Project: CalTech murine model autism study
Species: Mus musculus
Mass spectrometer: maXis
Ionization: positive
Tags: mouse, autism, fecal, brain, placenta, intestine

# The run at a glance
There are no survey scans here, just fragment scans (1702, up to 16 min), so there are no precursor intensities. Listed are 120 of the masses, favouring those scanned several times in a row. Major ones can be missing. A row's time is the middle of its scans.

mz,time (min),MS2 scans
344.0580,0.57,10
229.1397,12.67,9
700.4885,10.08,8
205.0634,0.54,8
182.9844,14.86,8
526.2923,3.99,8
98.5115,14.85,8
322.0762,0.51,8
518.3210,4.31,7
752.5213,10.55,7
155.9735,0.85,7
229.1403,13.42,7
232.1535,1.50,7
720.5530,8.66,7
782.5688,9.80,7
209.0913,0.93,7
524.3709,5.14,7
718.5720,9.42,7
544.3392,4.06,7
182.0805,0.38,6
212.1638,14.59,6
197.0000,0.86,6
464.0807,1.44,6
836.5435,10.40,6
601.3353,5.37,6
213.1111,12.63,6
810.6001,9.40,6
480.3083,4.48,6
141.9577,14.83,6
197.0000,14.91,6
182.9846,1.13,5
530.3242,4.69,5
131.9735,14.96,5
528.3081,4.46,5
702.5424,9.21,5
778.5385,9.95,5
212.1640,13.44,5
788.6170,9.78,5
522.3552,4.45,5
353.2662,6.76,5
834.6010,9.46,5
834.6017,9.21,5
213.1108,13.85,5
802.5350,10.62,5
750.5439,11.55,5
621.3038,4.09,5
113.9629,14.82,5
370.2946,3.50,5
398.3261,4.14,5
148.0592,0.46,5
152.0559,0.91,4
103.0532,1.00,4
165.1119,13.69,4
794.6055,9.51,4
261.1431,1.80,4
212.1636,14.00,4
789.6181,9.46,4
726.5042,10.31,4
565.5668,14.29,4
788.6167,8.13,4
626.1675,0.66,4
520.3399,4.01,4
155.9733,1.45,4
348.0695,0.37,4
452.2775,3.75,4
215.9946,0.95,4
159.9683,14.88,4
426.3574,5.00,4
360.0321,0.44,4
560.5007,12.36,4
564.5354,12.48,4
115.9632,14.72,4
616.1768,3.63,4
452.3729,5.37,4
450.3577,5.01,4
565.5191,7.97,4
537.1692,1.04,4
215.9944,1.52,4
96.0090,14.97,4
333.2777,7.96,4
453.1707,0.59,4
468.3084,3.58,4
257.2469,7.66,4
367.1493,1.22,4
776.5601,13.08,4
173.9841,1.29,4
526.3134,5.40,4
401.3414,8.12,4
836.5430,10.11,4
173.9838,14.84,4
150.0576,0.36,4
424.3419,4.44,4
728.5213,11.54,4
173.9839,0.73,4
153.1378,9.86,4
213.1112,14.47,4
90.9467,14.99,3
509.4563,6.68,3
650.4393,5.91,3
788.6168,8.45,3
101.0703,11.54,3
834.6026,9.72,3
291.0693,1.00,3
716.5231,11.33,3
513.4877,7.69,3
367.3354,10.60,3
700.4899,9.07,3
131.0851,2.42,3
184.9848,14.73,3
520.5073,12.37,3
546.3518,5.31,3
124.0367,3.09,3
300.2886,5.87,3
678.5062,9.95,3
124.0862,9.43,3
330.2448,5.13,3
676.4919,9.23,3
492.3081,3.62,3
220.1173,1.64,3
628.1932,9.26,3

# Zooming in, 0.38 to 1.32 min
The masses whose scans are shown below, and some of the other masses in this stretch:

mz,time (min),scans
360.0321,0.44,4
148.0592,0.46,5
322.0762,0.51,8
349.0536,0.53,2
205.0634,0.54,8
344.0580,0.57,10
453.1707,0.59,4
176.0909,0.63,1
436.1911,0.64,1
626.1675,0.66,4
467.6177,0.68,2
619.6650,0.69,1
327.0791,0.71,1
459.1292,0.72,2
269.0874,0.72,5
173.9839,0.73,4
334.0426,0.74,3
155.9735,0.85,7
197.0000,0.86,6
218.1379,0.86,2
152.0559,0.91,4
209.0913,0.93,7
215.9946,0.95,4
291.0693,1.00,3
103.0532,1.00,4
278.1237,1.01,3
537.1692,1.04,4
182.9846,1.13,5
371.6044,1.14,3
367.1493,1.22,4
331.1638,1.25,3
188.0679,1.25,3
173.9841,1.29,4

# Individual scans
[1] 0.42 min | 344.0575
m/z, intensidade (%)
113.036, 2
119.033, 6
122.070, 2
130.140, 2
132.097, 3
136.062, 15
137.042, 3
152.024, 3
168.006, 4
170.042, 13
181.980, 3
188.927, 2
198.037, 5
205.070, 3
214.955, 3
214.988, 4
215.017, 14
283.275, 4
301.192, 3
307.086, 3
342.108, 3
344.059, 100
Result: Tentative composition C11H15NNaO10+. This scan alone may not settle the call.

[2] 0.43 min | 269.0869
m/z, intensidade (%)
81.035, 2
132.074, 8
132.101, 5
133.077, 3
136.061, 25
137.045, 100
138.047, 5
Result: [M+H]+ of C10H12N4O5, probably Inosine, O=c1nc[nH]c2c1ncn2C1OC(CO)C(O)C1O. Estimated probability 0.89. Likely class: Purine nucleosides.
Candidates for C10H12N4O5 [M+H]+, with the chance of each: Inosine, O=c1nc[nH]c2c1ncn2C1OC(CO)C(O)C1O, p=0.89; not listed, p=0.11
Peak assignments: m/z 136.061 C4H10NO4+; m/z 137.045 C5H5N4O+ (piece *n1cnc2c(=O)nc[nH]c21)

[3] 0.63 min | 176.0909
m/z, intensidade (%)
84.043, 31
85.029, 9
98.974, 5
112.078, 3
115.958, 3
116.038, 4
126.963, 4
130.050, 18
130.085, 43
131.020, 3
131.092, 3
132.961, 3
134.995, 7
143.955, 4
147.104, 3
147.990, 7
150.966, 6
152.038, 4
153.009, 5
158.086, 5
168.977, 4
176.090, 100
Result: [M+H]+ of C7H13NO4; best candidate, uncertain: Poly(gamma-ethyl L-glutamate), CCOC(=O)CCC(N)C(=O)O. Estimated probability 0.59.
Candidates for C7H13NO4 [M+H]+, with the chance of each: Poly(gamma-ethyl L-glutamate), CCOC(=O)CCC(N)C(=O)O, p=0.59; not listed, p=0.41
Peak assignments: m/z 84.043 C4H6NO+; m/z 85.029 C4H5O2+; m/z 130.050 C5H8NO3+; m/z 130.085 C6H12NO2+; m/z 176.090 C7H14NO4+ (precursor)

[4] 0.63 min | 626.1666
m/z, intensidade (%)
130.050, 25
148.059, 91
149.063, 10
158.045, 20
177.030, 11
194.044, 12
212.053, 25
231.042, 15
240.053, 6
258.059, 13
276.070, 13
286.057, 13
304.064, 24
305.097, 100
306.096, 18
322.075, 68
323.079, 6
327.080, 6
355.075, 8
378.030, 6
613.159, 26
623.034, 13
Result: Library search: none. No confident formula. Low-mass fragments fit 130.050 C5H8NO3+.

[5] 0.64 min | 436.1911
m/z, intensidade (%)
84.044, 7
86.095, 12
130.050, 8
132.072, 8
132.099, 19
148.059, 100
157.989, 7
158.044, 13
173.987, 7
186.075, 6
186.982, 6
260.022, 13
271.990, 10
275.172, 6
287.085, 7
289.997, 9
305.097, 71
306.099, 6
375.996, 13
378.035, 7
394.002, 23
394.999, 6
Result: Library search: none. No confident formula. Low-mass fragments fit 130.050 C5H8NO3+, 84.044 C4H6NO+.

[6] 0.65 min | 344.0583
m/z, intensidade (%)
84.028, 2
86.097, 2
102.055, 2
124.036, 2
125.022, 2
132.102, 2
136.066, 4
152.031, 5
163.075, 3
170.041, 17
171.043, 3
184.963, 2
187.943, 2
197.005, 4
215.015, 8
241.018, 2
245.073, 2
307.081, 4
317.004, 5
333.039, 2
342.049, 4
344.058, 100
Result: Ion formula C11H15NNaO10+; adduct and structure open. Estimated probability 0.94.
Peak assignments: m/z 86.097 C5H12N+; m/z 102.055 C4H8NO2+; m/z 124.036 C4H7NNaO2+; m/z 125.022 C6H5O3+; m/z 152.031 C5H7NNaO3+; m/z 163.075 C10H11O2+; m/z 170.041 C5H9NNaO4+; m/z 197.005 C6H6NaO6+; m/z 215.015 C6H8NaO7+; m/z 241.018 C6H9O10+; m/z 344.058 C11H15NNaO10+ (precursor)

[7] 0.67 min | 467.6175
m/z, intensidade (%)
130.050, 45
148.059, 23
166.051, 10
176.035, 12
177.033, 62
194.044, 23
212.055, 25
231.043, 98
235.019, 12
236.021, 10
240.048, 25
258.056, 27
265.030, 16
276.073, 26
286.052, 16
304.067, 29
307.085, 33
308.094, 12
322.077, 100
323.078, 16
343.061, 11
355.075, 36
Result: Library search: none. No confident formula. Low-mass fragments fit 130.050 C5H8NO3+.

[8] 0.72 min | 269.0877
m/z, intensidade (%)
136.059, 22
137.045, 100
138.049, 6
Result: [M+H]+ of C10H12N4O5: Inosine, O=c1nc[nH]c2c1ncn2C1OC(CO)C(O)C1O. Estimated probability 0.91. Likely class: Purine nucleosides.
Candidates for C10H12N4O5 [M+H]+, with the chance of each: Inosine, O=c1nc[nH]c2c1ncn2C1OC(CO)C(O)C1O, p=0.91; not listed, p=0.09
Peak assignments: m/z 137.045 C5H5N4O+ (piece *n1cnc2c(=O)nc[nH]c21)

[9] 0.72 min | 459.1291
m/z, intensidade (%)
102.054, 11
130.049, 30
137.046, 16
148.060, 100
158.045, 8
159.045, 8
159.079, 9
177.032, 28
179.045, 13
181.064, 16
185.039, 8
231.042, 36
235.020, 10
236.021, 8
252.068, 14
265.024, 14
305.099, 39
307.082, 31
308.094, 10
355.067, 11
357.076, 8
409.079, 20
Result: Reads as metal adduct ion. Estimated probability 0.52.

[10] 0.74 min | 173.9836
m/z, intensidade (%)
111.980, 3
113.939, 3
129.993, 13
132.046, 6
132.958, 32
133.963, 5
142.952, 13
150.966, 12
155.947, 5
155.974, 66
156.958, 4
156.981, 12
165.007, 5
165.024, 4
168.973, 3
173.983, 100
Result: Reads as inorganic or metal-containing ion. Estimated probability 0.80.

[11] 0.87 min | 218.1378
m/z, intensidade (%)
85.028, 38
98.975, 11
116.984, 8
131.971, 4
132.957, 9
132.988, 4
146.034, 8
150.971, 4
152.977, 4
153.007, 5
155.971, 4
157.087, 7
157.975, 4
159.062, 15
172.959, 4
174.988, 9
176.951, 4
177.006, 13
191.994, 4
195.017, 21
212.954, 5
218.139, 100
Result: Tentative composition C10H20NO4+.

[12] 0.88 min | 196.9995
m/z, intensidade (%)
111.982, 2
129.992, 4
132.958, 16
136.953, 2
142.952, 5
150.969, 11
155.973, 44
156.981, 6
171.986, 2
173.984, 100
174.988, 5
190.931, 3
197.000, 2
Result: Reads as inorganic or metal-containing ion. Estimated probability 0.80.

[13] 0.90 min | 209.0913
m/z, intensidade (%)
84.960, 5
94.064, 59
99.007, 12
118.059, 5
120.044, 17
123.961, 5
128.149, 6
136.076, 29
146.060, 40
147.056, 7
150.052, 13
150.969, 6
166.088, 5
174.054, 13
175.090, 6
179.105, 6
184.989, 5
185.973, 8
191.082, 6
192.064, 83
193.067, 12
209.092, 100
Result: [M+H]+ of C10H12N2O3. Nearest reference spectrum Kynurenine, Nc1ccccc1C(=O)CC(N)C(=O)O; the fit is partial, so an isomer is as likely.
Peak assignments: m/z 94.064 C6H8N+; m/z 120.044 C7H6NO+; m/z 136.076 C8H10NO+; m/z 146.060 C9H8NO+; m/z 174.054 C10H8NO2+; m/z 192.064 C10H10NO3+; m/z 209.092 C10H13N2O3+ (precursor)

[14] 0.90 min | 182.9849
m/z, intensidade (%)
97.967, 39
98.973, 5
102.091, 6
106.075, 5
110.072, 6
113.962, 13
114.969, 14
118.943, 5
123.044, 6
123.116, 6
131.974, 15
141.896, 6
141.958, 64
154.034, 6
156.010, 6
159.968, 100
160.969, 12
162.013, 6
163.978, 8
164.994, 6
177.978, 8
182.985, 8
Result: Reads as inorganic or metal-containing ion. Estimated probability 0.80.

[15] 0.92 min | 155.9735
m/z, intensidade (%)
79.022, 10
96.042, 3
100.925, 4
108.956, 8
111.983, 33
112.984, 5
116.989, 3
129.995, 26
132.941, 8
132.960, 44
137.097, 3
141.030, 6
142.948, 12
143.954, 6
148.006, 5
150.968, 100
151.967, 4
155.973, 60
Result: Reads as inorganic or metal-containing ion. Estimated probability 0.80.

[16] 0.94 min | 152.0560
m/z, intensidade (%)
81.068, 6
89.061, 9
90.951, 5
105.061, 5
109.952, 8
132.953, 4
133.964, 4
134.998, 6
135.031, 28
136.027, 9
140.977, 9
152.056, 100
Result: Tentative composition C5H6N5O+.

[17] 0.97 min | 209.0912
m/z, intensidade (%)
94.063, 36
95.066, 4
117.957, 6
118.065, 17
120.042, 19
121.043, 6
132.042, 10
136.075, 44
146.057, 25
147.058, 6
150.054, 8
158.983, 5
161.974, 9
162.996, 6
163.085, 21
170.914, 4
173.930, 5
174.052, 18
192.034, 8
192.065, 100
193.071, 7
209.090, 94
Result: [M+H]+ of C10H12N2O3, probably Kynurenine, Nc1ccccc1C(=O)CC(N)C(=O)O. Estimated probability 0.90. Likely class: Organooxygen compounds. This scan alone may not settle the call.
Candidates for C10H12N2O3 [M+H]+, with the chance of each: Kynurenine, Nc1ccccc1C(=O)CC(N)C(=O)O, p=0.90; not listed, p=0.10
Peak assignments: m/z 118.065 C8H8N+; m/z 136.075 C8H10NO+ (piece *CC(=O)c1ccccc1N); m/z 150.054 C8H8NO2+; m/z 192.065 C10H10NO3+; m/z 209.090 C10H13N2O3+ (precursor)

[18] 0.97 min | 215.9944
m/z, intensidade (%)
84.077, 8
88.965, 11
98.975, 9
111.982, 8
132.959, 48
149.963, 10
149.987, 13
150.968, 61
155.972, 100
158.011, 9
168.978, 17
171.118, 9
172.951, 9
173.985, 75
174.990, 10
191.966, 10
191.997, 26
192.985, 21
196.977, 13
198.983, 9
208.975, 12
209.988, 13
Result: Reads as inorganic or metal-containing ion. This scan alone may not settle the call. Estimated probability 0.78.

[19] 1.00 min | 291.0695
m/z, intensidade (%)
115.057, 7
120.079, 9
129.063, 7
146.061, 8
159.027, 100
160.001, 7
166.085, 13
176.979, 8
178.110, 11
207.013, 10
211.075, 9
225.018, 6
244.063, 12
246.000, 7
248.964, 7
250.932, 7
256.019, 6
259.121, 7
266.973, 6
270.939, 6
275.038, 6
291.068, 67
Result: [M+Na]+ of C10H12N4O5, probably Inosine, O=c1nc[nH]c2c1ncn2C1OC(CO)C(O)C1O. Estimated probability 0.85. Likely class: Purine nucleosides. This ion alone may not settle the call.
Peak assignments: m/z 120.079 C8H10N+; m/z 146.061 C9H8NO+; m/z 159.027 C5H4N4NaO+; m/z 166.085 C9H12NO2+; m/z 275.038 C9H8N4NaO5+; m/z 291.068 C10H12N4NaO5+ (precursor)

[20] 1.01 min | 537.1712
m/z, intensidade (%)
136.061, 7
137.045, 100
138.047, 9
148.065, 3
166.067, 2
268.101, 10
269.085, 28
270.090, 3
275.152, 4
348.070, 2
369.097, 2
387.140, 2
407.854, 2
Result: Elutes with scan 19, and together they fit one molecule, C10H12N4O5, as [M+Na]+ there and [2M+H]+ here. The ion is then C20H25N8O10+.
Peak assignments: m/z 137.045 C5H5N4O+; m/z 269.085 C9H17O9+

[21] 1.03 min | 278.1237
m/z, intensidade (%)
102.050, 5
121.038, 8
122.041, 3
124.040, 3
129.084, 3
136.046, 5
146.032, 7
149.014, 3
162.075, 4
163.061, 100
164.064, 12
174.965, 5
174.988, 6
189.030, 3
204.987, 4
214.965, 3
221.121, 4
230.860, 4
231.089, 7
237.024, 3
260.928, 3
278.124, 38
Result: [M+H]+ of C12H15N5O3; best candidate, uncertain: Queuine, Nc1nc2[nH]cc(CNC3C=CC(O)C3O)c2c(=O)[nH]1. Estimated probability 0.56. Likely class: Pyrrolopyrimidines.
Candidates for C12H15N5O3 [M+H]+, with the chance of each: Queuine, Nc1nc2[nH]cc(CNC3C=CC(O)C3O)c2c(=O)[nH]1, p=0.56; not listed, p=0.44
Peak assignments: m/z 163.061 C7H7N4O+; m/z 278.124 C12H16N5O3+ (precursor)

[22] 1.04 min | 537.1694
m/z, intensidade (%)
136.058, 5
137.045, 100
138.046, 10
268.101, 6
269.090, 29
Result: Appears at about the same time as scan 19, and together they fit one molecule, C10H12N4O5, as [M+Na]+ there and [2M+H]+ here. So this ion is probably C20H25N8O10+.

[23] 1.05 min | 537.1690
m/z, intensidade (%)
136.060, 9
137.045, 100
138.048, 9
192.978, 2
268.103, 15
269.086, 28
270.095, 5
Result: Appears at about the same time as scan 19, and together they fit one molecule, C10H12N4O5, as [M+Na]+ there and [2M+H]+ here. That would make the ion C20H25N8O10+.
Peak assignments: m/z 136.060 C4H10NO4+; m/z 137.045 C5H5N4O+; m/z 270.095 C12H16NO6+

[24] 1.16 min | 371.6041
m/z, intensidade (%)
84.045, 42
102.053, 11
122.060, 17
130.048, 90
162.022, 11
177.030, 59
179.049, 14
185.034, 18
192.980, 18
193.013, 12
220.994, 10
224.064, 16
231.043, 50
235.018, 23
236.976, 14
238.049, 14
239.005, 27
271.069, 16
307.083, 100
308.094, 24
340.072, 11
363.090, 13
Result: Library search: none. No confident formula. Low-mass fragments fit 122.060 C7H8NO+.

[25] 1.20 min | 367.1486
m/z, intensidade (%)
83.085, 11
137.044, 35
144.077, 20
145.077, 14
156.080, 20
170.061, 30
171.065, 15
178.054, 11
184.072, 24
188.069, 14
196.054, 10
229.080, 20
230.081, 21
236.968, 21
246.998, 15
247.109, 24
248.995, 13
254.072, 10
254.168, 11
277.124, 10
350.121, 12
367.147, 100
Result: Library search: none. No confident formula. Losses from the precursor: NH3 to 350.121. Low-mass fragments fit 156.080 C11H10N+, 83.085 C6H11+.

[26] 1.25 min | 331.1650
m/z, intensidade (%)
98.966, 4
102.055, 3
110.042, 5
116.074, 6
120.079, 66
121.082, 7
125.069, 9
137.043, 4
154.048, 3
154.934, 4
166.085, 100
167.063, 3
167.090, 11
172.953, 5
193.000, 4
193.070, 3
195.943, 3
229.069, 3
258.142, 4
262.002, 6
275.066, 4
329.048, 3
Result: [2M+H]+ of C9H11NO2, probably Phenylalanine, NC(Cc1ccccc1)C(=O)O. This ion alone may not settle the call. Estimated probability 0.79.
Peak assignments: m/z 120.079 C8H10N+ phenylalanine immonium; m/z 166.085 C9H12NO2+

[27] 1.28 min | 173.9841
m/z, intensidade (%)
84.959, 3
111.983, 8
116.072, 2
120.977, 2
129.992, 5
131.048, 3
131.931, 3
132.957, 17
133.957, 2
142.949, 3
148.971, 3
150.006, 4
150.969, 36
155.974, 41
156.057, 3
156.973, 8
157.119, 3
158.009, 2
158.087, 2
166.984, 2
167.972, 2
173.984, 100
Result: Reads as inorganic or metal-containing ion. Estimated probability 0.80.

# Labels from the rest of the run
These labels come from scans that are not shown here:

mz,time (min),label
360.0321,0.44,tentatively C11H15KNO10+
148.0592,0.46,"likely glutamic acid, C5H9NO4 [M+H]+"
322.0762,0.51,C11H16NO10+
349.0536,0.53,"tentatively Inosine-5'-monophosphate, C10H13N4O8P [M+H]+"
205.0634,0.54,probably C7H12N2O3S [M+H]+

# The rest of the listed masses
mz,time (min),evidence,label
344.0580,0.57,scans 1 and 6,tentatively C11H15NNaO10+
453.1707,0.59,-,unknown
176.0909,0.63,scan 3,"tentatively Poly(gamma-ethyl L-glutamate), C7H13NO4 [M+H]+"
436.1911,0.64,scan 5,unknown
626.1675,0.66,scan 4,unknown
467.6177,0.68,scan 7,unknown
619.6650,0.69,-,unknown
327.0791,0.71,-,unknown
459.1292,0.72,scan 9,probably a metal adduct ion
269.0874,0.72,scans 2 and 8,"likely Inosine, C10H12N4O5 [M+H]+"
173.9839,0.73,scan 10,probably an inorganic or metal-containing ion
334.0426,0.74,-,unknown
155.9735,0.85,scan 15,probably an inorganic or metal-containing ion
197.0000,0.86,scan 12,probably an inorganic or metal-containing ion
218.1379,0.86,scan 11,tentatively C10H20NO4+
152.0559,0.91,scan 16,tentatively C5H6N5O+
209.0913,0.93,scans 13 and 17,"likely Kynurenine, C10H12N2O3 [M+H]+"
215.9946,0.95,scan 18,probably an inorganic or metal-containing ion
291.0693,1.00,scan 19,"likely Inosine, C10H12N4O5 [M+Na]+"
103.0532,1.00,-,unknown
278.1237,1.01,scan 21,"tentatively Queuine, C12H15N5O3 [M+H]+"
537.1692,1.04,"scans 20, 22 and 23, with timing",probably [2M+H]+ of the molecule that gives 291.0693 (likely Inosine)
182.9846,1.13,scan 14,probably an inorganic or metal-containing ion
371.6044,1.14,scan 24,unknown
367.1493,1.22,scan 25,unknown
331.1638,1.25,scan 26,"likely Phenylalanine, C9H11NO2 [2M+H]+"
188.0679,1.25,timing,probably [M+Na]+ of the molecule that gives 331.1638 (likely Phenylalanine)
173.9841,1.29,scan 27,probably an inorganic or metal-containing ion

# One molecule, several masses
- At 1.00 min, 2 masses probably come from one molecule, likely Inosine (C10H12N4O5): 291.0693 [M+Na]+ and 537.1692 [2M+H]+.
- At 1.25 min, 2 masses probably come from one molecule, likely Phenylalanine (C9H11NO2): 331.1638 [2M+H]+ and 188.0679 [M+Na]+.